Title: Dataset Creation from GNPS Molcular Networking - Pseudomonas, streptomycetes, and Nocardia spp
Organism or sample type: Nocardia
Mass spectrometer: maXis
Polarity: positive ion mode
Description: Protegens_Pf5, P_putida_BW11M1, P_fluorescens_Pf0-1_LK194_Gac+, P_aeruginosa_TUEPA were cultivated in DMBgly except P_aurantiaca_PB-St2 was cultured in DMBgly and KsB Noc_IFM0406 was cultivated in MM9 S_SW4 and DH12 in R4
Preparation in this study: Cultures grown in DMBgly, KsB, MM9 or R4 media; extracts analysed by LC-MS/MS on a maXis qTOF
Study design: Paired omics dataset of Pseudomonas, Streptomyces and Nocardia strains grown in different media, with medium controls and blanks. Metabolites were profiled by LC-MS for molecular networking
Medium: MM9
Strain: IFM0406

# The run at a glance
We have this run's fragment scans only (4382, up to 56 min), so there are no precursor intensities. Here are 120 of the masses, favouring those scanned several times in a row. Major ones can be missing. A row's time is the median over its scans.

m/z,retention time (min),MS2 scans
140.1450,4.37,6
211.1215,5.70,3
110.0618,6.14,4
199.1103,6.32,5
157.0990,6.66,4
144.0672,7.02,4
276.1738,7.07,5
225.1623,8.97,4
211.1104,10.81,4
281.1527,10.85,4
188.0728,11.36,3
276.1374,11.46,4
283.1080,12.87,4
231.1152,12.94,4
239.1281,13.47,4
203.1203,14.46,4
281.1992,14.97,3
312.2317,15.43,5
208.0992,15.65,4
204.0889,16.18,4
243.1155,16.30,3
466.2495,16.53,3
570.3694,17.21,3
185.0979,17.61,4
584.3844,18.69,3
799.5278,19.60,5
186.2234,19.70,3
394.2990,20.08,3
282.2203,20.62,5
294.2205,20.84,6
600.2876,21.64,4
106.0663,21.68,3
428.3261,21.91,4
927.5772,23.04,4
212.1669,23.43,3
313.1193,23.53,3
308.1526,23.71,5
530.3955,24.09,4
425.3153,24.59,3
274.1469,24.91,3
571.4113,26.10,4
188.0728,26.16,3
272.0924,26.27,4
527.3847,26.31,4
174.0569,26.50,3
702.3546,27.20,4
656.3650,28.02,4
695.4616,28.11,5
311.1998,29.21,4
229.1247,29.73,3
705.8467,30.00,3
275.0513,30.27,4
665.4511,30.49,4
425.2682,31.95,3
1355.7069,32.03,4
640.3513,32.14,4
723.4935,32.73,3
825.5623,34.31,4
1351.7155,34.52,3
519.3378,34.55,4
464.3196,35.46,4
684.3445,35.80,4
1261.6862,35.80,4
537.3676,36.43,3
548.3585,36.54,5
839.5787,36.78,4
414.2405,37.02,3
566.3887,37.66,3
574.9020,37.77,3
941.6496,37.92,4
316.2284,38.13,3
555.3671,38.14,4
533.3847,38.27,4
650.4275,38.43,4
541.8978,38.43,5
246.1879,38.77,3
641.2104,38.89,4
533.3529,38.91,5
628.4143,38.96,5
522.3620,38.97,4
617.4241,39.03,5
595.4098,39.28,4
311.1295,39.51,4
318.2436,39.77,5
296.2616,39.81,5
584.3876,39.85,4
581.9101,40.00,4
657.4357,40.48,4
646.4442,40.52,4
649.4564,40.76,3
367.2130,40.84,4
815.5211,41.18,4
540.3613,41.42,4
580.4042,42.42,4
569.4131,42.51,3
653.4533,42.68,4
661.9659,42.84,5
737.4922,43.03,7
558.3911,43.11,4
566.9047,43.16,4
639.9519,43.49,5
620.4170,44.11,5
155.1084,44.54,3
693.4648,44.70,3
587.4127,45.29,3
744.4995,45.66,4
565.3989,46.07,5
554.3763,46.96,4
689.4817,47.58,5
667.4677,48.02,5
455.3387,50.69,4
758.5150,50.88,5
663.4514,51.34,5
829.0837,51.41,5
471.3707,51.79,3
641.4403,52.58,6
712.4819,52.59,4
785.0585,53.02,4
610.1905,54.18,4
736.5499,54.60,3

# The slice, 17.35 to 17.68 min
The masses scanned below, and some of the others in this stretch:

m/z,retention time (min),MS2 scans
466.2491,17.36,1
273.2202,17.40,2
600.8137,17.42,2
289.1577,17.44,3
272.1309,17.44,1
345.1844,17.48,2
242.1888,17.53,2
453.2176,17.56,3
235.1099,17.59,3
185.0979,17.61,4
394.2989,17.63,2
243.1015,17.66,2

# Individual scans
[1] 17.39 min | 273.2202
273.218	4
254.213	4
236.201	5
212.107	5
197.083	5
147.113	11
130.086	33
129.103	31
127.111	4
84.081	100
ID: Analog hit: Lys-C9:0 | CCCCCCCCC(=O)NC(CCCCN)C(=O)O | [M+H]+ | delta -14.0157 | -CH2. Formula C14H28N2O3, [M+H]+. Reads as one CH2 fewer (demethylated form or lower homolog). The scaffold is a hypothesis.
Peak formulas, by exact mass: 84.081 C5H10N+; 127.111 C8H15O+; 129.103 C6H13N2O+; 130.086 C6H12NO2+; 147.113 C6H15N2O2+; 273.218 C14H29N2O3+ (precursor)

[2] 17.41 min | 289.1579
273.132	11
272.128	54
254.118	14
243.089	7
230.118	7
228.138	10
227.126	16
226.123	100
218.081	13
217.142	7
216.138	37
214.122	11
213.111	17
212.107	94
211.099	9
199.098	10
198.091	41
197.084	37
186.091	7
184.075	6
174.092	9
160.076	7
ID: C16H21N2O3+; most likely C16H20N2O3 as [M+H]+. No structure assigned. (p = 0.94).
Peak formulas, by exact mass: 160.076 C10H10NO+; 174.092 C11H12NO+; 186.091 C12H12NO+; 197.084 C13H11NO+•; 198.091 C13H12NO+ (C3H9NO2 lost); 212.107 C14H14NO+ (C2H7NO2 lost); 214.122 C14H16NO+ (C2H5NO2 lost); 216.138 C14H18NO+ (C2H3NO2 lost); 218.081 C12H12NO3+ (C4H9N lost); 226.123 C15H16NO+ (CH5NO2 lost); 228.138 C15H18NO+ (CH3NO2 lost); 230.118 C14H16NO2+ (C2H5NO lost); 254.118 C16H16NO2+ (H2O + NH3 lost); 272.128 C16H18NO3+ (NH3 lost)

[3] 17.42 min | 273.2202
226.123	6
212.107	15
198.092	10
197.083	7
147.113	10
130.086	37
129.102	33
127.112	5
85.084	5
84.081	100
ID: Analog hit: Lys-C10:0 | CCCCCCCCCC(=O)NC(CCCCN)C(=O)O | [M+H]+ | delta -28.0313 | -C2H4. Formula C14H28N2O3, [M+H]+. Probably C2H4 fewer (chain two carbons shorter); the site is not known. The link is tentative.
Peak formulas, by exact mass: 84.081 C5H10N+; 127.112 C8H15O+; 129.102 C6H13N2O+; 130.086 C6H12NO2+; 147.113 C6H15N2O2+

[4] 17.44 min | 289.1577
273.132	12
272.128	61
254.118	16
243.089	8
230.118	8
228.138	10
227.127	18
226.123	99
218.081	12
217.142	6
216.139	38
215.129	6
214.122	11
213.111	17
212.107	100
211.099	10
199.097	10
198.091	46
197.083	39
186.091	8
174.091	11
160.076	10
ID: C16H21N2O3+; most likely C16H20N2O3 as [M+H]+. No structure assigned. (p = 0.94).
Peak formulas, by exact mass: 160.076 C10H10NO+; 174.091 C11H12NO+; 186.091 C12H12NO+; 197.083 C13H11NO+•; 198.091 C13H12NO+ (C3H9NO2 lost); 212.107 C14H14NO+ (C2H7NO2 lost); 214.122 C14H16NO+ (C2H5NO2 lost); 216.139 C14H18NO+ (C2H3NO2 lost); 218.081 C12H12NO3+ (C4H9N lost); 226.123 C15H16NO+ (CH5NO2 lost); 228.138 C15H18NO+ (CH3NO2 lost); 230.118 C14H16NO2+ (C2H5NO lost); 254.118 C16H16NO2+ (H2O + NH3 lost); 272.128 C16H18NO3+ (NH3 lost)

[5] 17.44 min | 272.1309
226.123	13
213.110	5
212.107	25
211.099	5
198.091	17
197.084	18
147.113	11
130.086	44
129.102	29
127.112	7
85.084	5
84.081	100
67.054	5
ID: Comes out with scan 2, and together they fit one molecule, C16H20N2O3, as [M+H]+ there and [M+H-NH3]+ here. That would make the ion C16H18NO3+.
Peak formulas, by exact mass: 67.054 C5H7+; 84.081 C5H10N+; 130.086 C6H12NO2+; 197.084 C13H11NO+•; 198.091 C13H12NO+ (C3H6O2 lost); 212.107 C14H14NO+ (C2H4O2 lost); 226.123 C15H16NO+ (CH2O2 lost)

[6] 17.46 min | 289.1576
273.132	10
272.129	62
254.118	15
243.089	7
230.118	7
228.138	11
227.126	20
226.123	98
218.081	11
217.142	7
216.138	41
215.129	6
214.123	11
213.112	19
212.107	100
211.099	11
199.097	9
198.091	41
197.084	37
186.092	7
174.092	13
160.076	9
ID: C16H21N2O3+; most likely C16H20N2O3 as [M+H]+. No structure assigned. (p = 0.94).
Peak formulas, by exact mass: 160.076 C10H10NO+; 174.092 C11H12NO+; 186.092 C12H12NO+; 197.084 C13H11NO+•; 198.091 C13H12NO+ (C3H9NO2 lost); 211.099 C14H13NO+•; 212.107 C14H14NO+ (C2H7NO2 lost); 214.123 C14H16NO+ (C2H5NO2 lost); 216.138 C14H18NO+ (C2H3NO2 lost); 218.081 C12H12NO3+ (C4H9N lost); 226.123 C15H16NO+ (CH5NO2 lost); 228.138 C15H18NO+ (CH3NO2 lost); 230.118 C14H16NO2+ (C2H5NO lost); 254.118 C16H16NO2+ (H2O + NH3 lost); 272.129 C16H18NO3+ (NH3 lost)

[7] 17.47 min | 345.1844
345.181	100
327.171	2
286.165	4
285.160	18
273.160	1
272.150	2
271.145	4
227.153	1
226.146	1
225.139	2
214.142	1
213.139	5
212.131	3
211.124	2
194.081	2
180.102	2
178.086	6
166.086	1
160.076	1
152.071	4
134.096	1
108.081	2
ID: Tentatively CC1=NC(=Cc2[nH]c(C)c(CCC(=O)O)c2C)C(C)=C1CCC(=O)O (C19H24N2O4, [M+H]+). (p = 0.54). Class: Tetrapyrroles and derivatives.
Ranked candidates for C19H24N2O4 [M+H]+: CC1=NC(=Cc2[nH]c(C)c(CCC(=O)O)c2C)C(C)=C1CCC(=O)O 0.54; CC1=NC(=Cc2[nH]c(C)c(CCC(=O)O)c2C)C(CCC(=O)O)=C1C (in silico) 0.03; something else 0.43
Peak formulas, by exact mass: 108.081 C7H10N+; 134.096 C9H12N+; 152.071 C8H10NO2+; 160.076 C10H10NO+; 166.086 C9H12NO2+; 178.086 C10H12NO2+; 180.102 C10H14NO2+; 194.081 C10H12NO3+; 211.124 C14H15N2+; 212.131 C14H16N2+•; 213.139 C14H17N2+; 225.139 C15H17N2+; 227.153 C15H19N2+; 271.145 C16H19N2O2+ (C3H6O2 lost); 273.160 C16H21N2O2+ (C3H4O2 lost); 285.160 C17H21N2O2+ (C2H4O2 lost); 327.171 C19H23N2O3+ (H2O lost); 345.181 C19H25N2O4+ (precursor)

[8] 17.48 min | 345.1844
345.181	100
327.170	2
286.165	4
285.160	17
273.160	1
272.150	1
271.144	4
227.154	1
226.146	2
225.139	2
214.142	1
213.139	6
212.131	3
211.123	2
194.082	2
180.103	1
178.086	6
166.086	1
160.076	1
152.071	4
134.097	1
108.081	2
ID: Tentatively CC1=NC(=Cc2[nH]c(C)c(CCC(=O)O)c2C)C(C)=C1CCC(=O)O (C19H24N2O4, [M+H]+). (p = 0.54). Class: Tetrapyrroles and derivatives.
Ranked candidates for C19H24N2O4 [M+H]+: CC1=NC(=Cc2[nH]c(C)c(CCC(=O)O)c2C)C(C)=C1CCC(=O)O 0.54; CC1=NC(=Cc2[nH]c(C)c(CCC(=O)O)c2C)C(CCC(=O)O)=C1C (in silico) 0.03; something else 0.43
Peak formulas, by exact mass: 108.081 C7H10N+; 134.097 C9H12N+; 152.071 C8H10NO2+; 160.076 C10H10NO+; 166.086 C9H12NO2+; 178.086 C10H12NO2+; 180.103 C10H14NO2+; 194.082 C10H12NO3+; 211.123 C14H15N2+; 212.131 C14H16N2+•; 213.139 C14H17N2+; 225.139 C15H17N2+; 227.154 C15H19N2+; 271.144 C16H19N2O2+ (C3H6O2 lost); 273.160 C16H21N2O2+ (C3H4O2 lost); 285.160 C17H21N2O2+ (C2H4O2 lost); 327.170 C19H23N2O3+ (H2O lost); 345.181 C19H25N2O4+ (precursor)

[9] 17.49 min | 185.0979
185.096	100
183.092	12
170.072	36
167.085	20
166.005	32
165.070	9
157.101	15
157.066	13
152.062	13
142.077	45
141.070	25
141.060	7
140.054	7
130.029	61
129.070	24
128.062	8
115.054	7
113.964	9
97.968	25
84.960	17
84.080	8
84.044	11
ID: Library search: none. Formula: undetermined. Neutral losses: H2O to 167.085, CO to 157.101, C2H4 to 157.066. Fragments with one fitting formula: 157.101 C12H13+, 141.070 C11H9+, 129.070 C10H9+, 115.054 C9H7+.

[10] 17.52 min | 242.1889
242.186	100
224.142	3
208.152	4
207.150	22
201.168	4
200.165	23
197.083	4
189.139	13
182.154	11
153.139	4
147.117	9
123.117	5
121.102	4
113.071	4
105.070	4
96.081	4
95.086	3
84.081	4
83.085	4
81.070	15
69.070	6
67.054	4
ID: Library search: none. Tentative formulas, best first: C12H24N3O2+ 0.86. If right, neutral C12H23N3O2, [M+H]+. Assuming C12H24N3O2+: fragment formulas: 207.150 C12H19N2O+, 200.165 C11H22NO2+, 189.139 C12H17N2+, 182.154 C11H20NO+, 153.139 C9H17N2+, 147.117 C11H15+, 123.117 C9H15+, 121.102 C9H13+, 113.071 C5H9N2O+, 105.070 C8H9+, 96.081 C6H10N+, 95.086 C7H11+, 84.081 C5H10N+, 83.085 C6H11+, 81.070 C6H9+, 69.070 C5H9+, 67.054 C5H7+. Neutral losses: H2O + NH3 to 207.150.

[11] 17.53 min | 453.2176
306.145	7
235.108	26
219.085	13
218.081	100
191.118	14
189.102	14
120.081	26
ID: C24H29N4O5+; most likely C24H28N4O5 as [M+H]+. No structure assigned. (p = 1.00).
Ranked candidates for C24H28N4O5 [M+H]+: COc1ccc2[nH]cc(CC(NC(=O)C(C)NC(=O)C(N)Cc3ccccc3)C(=O)O)c2c1 (in silico) 0.10; something else 0.90
Peak formulas, by exact mass: 120.081 C8H10N+; 189.102 C11H13N2O+; 191.118 C11H15N2O+; 218.081 C12H12NO3+; 235.108 C12H15N2O3+; 306.145 C15H20N3O4+

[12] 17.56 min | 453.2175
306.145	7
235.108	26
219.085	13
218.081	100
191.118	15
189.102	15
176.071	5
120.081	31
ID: C24H29N4O5+; most likely C24H28N4O5 as [M+H]+. No structure assigned. (p = 1.00).
Ranked candidates for C24H28N4O5 [M+H]+: COc1ccc2[nH]cc(CC(NC(=O)C(C)NC(=O)C(N)Cc3ccccc3)C(=O)O)c2c1 (in silico) 0.10; something else 0.90
Peak formulas, by exact mass: 120.081 C8H10N+; 176.071 C10H10NO2+; 189.102 C11H13N2O+; 191.118 C11H15N2O+; 218.081 C12H12NO3+; 235.108 C12H15N2O3+; 306.145 C15H20N3O4+

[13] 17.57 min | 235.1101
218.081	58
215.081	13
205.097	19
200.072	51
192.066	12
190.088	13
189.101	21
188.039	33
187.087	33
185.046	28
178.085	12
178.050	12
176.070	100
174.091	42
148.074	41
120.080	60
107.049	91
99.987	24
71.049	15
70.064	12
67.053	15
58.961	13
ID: Ion formula C12H15N2O3+; adduct and structure open. (p = 1.00). Class: Indoles and derivatives.
Peak formulas, by exact mass: 67.053 C5H7+; 70.064 C4H8N+; 71.049 C4H7O+; 107.049 C7H7O+; 120.080 C8H10N+; 174.091 C11H12NO+ (CH3NO2 lost); 176.070 C10H10NO2+ (C2H5NO lost); 178.050 C9H8NO3+ (C3H7N lost); 185.046 C11H7NO2+•; 187.087 C11H11N2O+ (CH4O2 lost); 189.101 C11H13N2O+ (CH2O2 lost); 192.066 C10H10NO3+ (C2H5N lost); 205.097 C11H13N2O2+ (CH2O lost); 218.081 C12H12NO3+ (NH3 lost)

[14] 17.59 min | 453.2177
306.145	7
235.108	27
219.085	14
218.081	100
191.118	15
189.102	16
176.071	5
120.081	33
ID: C24H29N4O5+; most likely C24H28N4O5 as [M+H]+. No structure assigned. (p = 1.00).
Ranked candidates for C24H28N4O5 [M+H]+: COc1ccc2[nH]cc(CC(NC(=O)C(C)NC(=O)C(N)Cc3ccccc3)C(=O)O)c2c1 (in silico) 0.10; something else 0.90
Peak formulas, by exact mass: 120.081 C8H10N+; 176.071 C10H10NO2+; 189.102 C11H13N2O+; 191.118 C11H15N2O+; 218.081 C12H12NO3+; 235.108 C12H15N2O3+; 306.145 C15H20N3O4+

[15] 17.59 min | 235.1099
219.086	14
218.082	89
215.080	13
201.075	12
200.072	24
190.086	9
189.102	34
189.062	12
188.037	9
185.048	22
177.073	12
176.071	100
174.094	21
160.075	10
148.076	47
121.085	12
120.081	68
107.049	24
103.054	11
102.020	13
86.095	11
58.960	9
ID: Ion formula C12H15N2O3+; adduct and structure open. (p = 1.00).
Peak formulas, by exact mass: 103.054 C8H7+; 107.049 C7H7O+; 120.081 C8H10N+; 148.076 C9H10NO+ (C3H5NO2 lost); 160.075 C10H10NO+ (C2H5NO2 lost); 176.071 C10H10NO2+ (C2H5NO lost); 185.048 C11H7NO2+•; 189.102 C11H13N2O+ (CH2O2 lost); 190.086 C11H12NO2+ (CH3NO lost); 200.072 C12H10NO2+ (H2O + NH3 lost); 218.082 C12H12NO3+ (NH3 lost)

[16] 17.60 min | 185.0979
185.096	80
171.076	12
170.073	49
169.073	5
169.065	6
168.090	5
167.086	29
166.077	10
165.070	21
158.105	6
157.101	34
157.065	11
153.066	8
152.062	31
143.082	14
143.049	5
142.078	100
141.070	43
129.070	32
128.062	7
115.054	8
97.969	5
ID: Ion formula C13H13O+; adduct and structure open. (p = 1.00).
Peak formulas, by exact mass: 115.054 C9H7+ (C4H6O lost); 129.070 C10H9+ (C3H4O lost); 141.070 C11H9+ (C2H4O lost); 142.078 C11H10+•; 143.049 C10H7O+ (C3H6 lost); 152.062 C12H8+•; 157.065 C11H9O+ (C2H4 lost); 157.101 C12H13+ (CO lost); 166.077 C13H10+•; 167.086 C13H11+ (H2O lost); 169.065 C12H9O+ (CH4 lost); 170.073 C12H10O+•; 185.096 C13H13O+ (precursor)

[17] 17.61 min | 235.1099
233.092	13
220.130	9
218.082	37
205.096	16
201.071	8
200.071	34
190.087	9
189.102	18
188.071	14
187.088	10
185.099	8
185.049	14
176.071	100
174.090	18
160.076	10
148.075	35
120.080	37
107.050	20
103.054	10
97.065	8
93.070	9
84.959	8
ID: Ion formula C12H15N2O3+; adduct and structure open. (p = 1.00). Class: Indoles and derivatives.
Peak formulas, by exact mass: 93.070 C7H9+; 97.065 C6H9O+; 103.054 C8H7+; 107.050 C7H7O+; 120.080 C8H10N+; 160.076 C10H10NO+ (C2H5NO2 lost); 174.090 C11H12NO+ (CH3NO2 lost); 176.071 C10H10NO2+ (C2H5NO lost); 187.088 C11H11N2O+ (CH4O2 lost); 188.071 C11H10NO2+ (CH5NO lost); 189.102 C11H13N2O+ (CH2O2 lost); 190.087 C11H12NO2+ (CH3NO lost); 200.071 C12H10NO2+ (H2O + NH3 lost); 205.096 C11H13N2O2+ (CH2O lost); 218.082 C12H12NO3+ (NH3 lost)

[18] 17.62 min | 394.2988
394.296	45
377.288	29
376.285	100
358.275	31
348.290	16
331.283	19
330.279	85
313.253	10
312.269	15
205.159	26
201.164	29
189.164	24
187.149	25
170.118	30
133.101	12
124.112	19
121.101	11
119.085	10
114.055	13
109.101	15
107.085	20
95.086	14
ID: Ion formula C23H40NO4+; adduct and structure open. (p = 1.00).
Peak formulas, by exact mass: 95.086 C7H11+; 107.085 C8H11+; 109.101 C8H13+; 114.055 C5H8NO2+; 119.085 C9H11+; 121.101 C9H13+; 124.112 C8H14N+; 133.101 C10H13+; 170.118 C9H16NO2+; 187.149 C14H19+; 189.164 C14H21+; 201.164 C15H21+; 205.159 C14H21O+; 312.269 C22H34N+; 313.253 C22H33O+; 330.279 C22H36NO+ (CH2O2 + H2O lost); 348.290 C22H38NO2+ (CH2O2 lost); 358.275 C23H36NO2+ (2 H2O lost); 376.285 C23H38NO3+ (H2O lost); 394.296 C23H40NO4+ (precursor)

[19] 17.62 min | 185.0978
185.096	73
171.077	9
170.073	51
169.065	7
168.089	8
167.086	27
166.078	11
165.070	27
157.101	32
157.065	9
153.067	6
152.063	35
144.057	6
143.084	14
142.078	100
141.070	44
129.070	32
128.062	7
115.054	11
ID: Ion formula C13H13O+; adduct and structure open. (p = 1.00).
Peak formulas, by exact mass: 115.054 C9H7+ (C4H6O lost); 129.070 C10H9+ (C3H4O lost); 141.070 C11H9+ (C2H4O lost); 142.078 C11H10+•; 152.063 C12H8+•; 157.065 C11H9O+ (C2H4 lost); 157.101 C12H13+ (CO lost); 166.078 C13H10+•; 167.086 C13H11+ (H2O lost); 169.065 C12H9O+ (CH4 lost); 170.073 C12H10O+•

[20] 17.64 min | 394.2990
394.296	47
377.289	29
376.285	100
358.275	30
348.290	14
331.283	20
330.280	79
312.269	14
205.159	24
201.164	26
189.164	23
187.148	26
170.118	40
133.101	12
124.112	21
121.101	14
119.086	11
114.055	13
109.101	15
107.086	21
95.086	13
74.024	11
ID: Ion formula C23H40NO4+; adduct and structure open. (p = 1.00).
Peak formulas, by exact mass: 74.024 C2H4NO2+; 95.086 C7H11+; 107.086 C8H11+; 109.101 C8H13+; 114.055 C5H8NO2+; 119.086 C9H11+; 121.101 C9H13+; 124.112 C8H14N+; 133.101 C10H13+; 170.118 C9H16NO2+; 187.148 C14H19+; 189.164 C14H21+; 201.164 C15H21+; 205.159 C14H21O+; 312.269 C22H34N+; 330.280 C22H36NO+ (CH2O2 + H2O lost); 348.290 C22H38NO2+ (CH2O2 lost); 358.275 C23H36NO2+ (2 H2O lost); 376.285 C23H38NO3+ (H2O lost); 394.296 C23H40NO4+ (precursor)

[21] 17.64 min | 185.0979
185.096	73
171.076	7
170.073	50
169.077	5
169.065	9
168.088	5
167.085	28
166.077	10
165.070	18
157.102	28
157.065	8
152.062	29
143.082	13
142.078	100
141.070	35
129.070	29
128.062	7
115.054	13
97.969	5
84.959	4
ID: Ion formula C13H13O+; adduct and structure open. (p = 1.00).
Peak formulas, by exact mass: 115.054 C9H7+ (C4H6O lost); 129.070 C10H9+ (C3H4O lost); 141.070 C11H9+ (C2H4O lost); 142.078 C11H10+•; 152.062 C12H8+•; 157.065 C11H9O+ (C2H4 lost); 157.102 C12H13+ (CO lost); 166.077 C13H10+•; 167.085 C13H11+ (H2O lost); 169.065 C12H9O+ (CH4 lost); 170.073 C12H10O+•

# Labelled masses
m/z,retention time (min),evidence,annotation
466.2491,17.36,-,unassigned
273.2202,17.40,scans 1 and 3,probably C14H28N2O3 [M+H]+
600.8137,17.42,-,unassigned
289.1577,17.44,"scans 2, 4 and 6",probably C16H20N2O3 [M+H]+
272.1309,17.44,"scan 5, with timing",probably [M+H-NH3]+ of the molecule that gives 289.1577 (C16H20N2O3)
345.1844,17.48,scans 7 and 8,"tentatively CC1=NC(=Cc2[nH]c(C)c(CCC(=O)O)c2C)C(C)=C1CCC(=O)O, C19H24N2O4 [M+H]+"
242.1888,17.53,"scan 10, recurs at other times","unassigned (perhaps background, or a peak's tail)"
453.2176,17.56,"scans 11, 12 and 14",probably C24H28N4O5 [M+H]+
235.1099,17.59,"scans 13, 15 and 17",C12H15N2O3+
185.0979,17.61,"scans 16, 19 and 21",C13H13O+
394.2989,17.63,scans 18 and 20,C23H40NO4+
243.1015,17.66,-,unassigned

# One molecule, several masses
- At 17.44 min, 2 masses probably come from one molecule, C16H20N2O3: 289.1577 [M+H]+ and 272.1309 [M+H-NH3]+.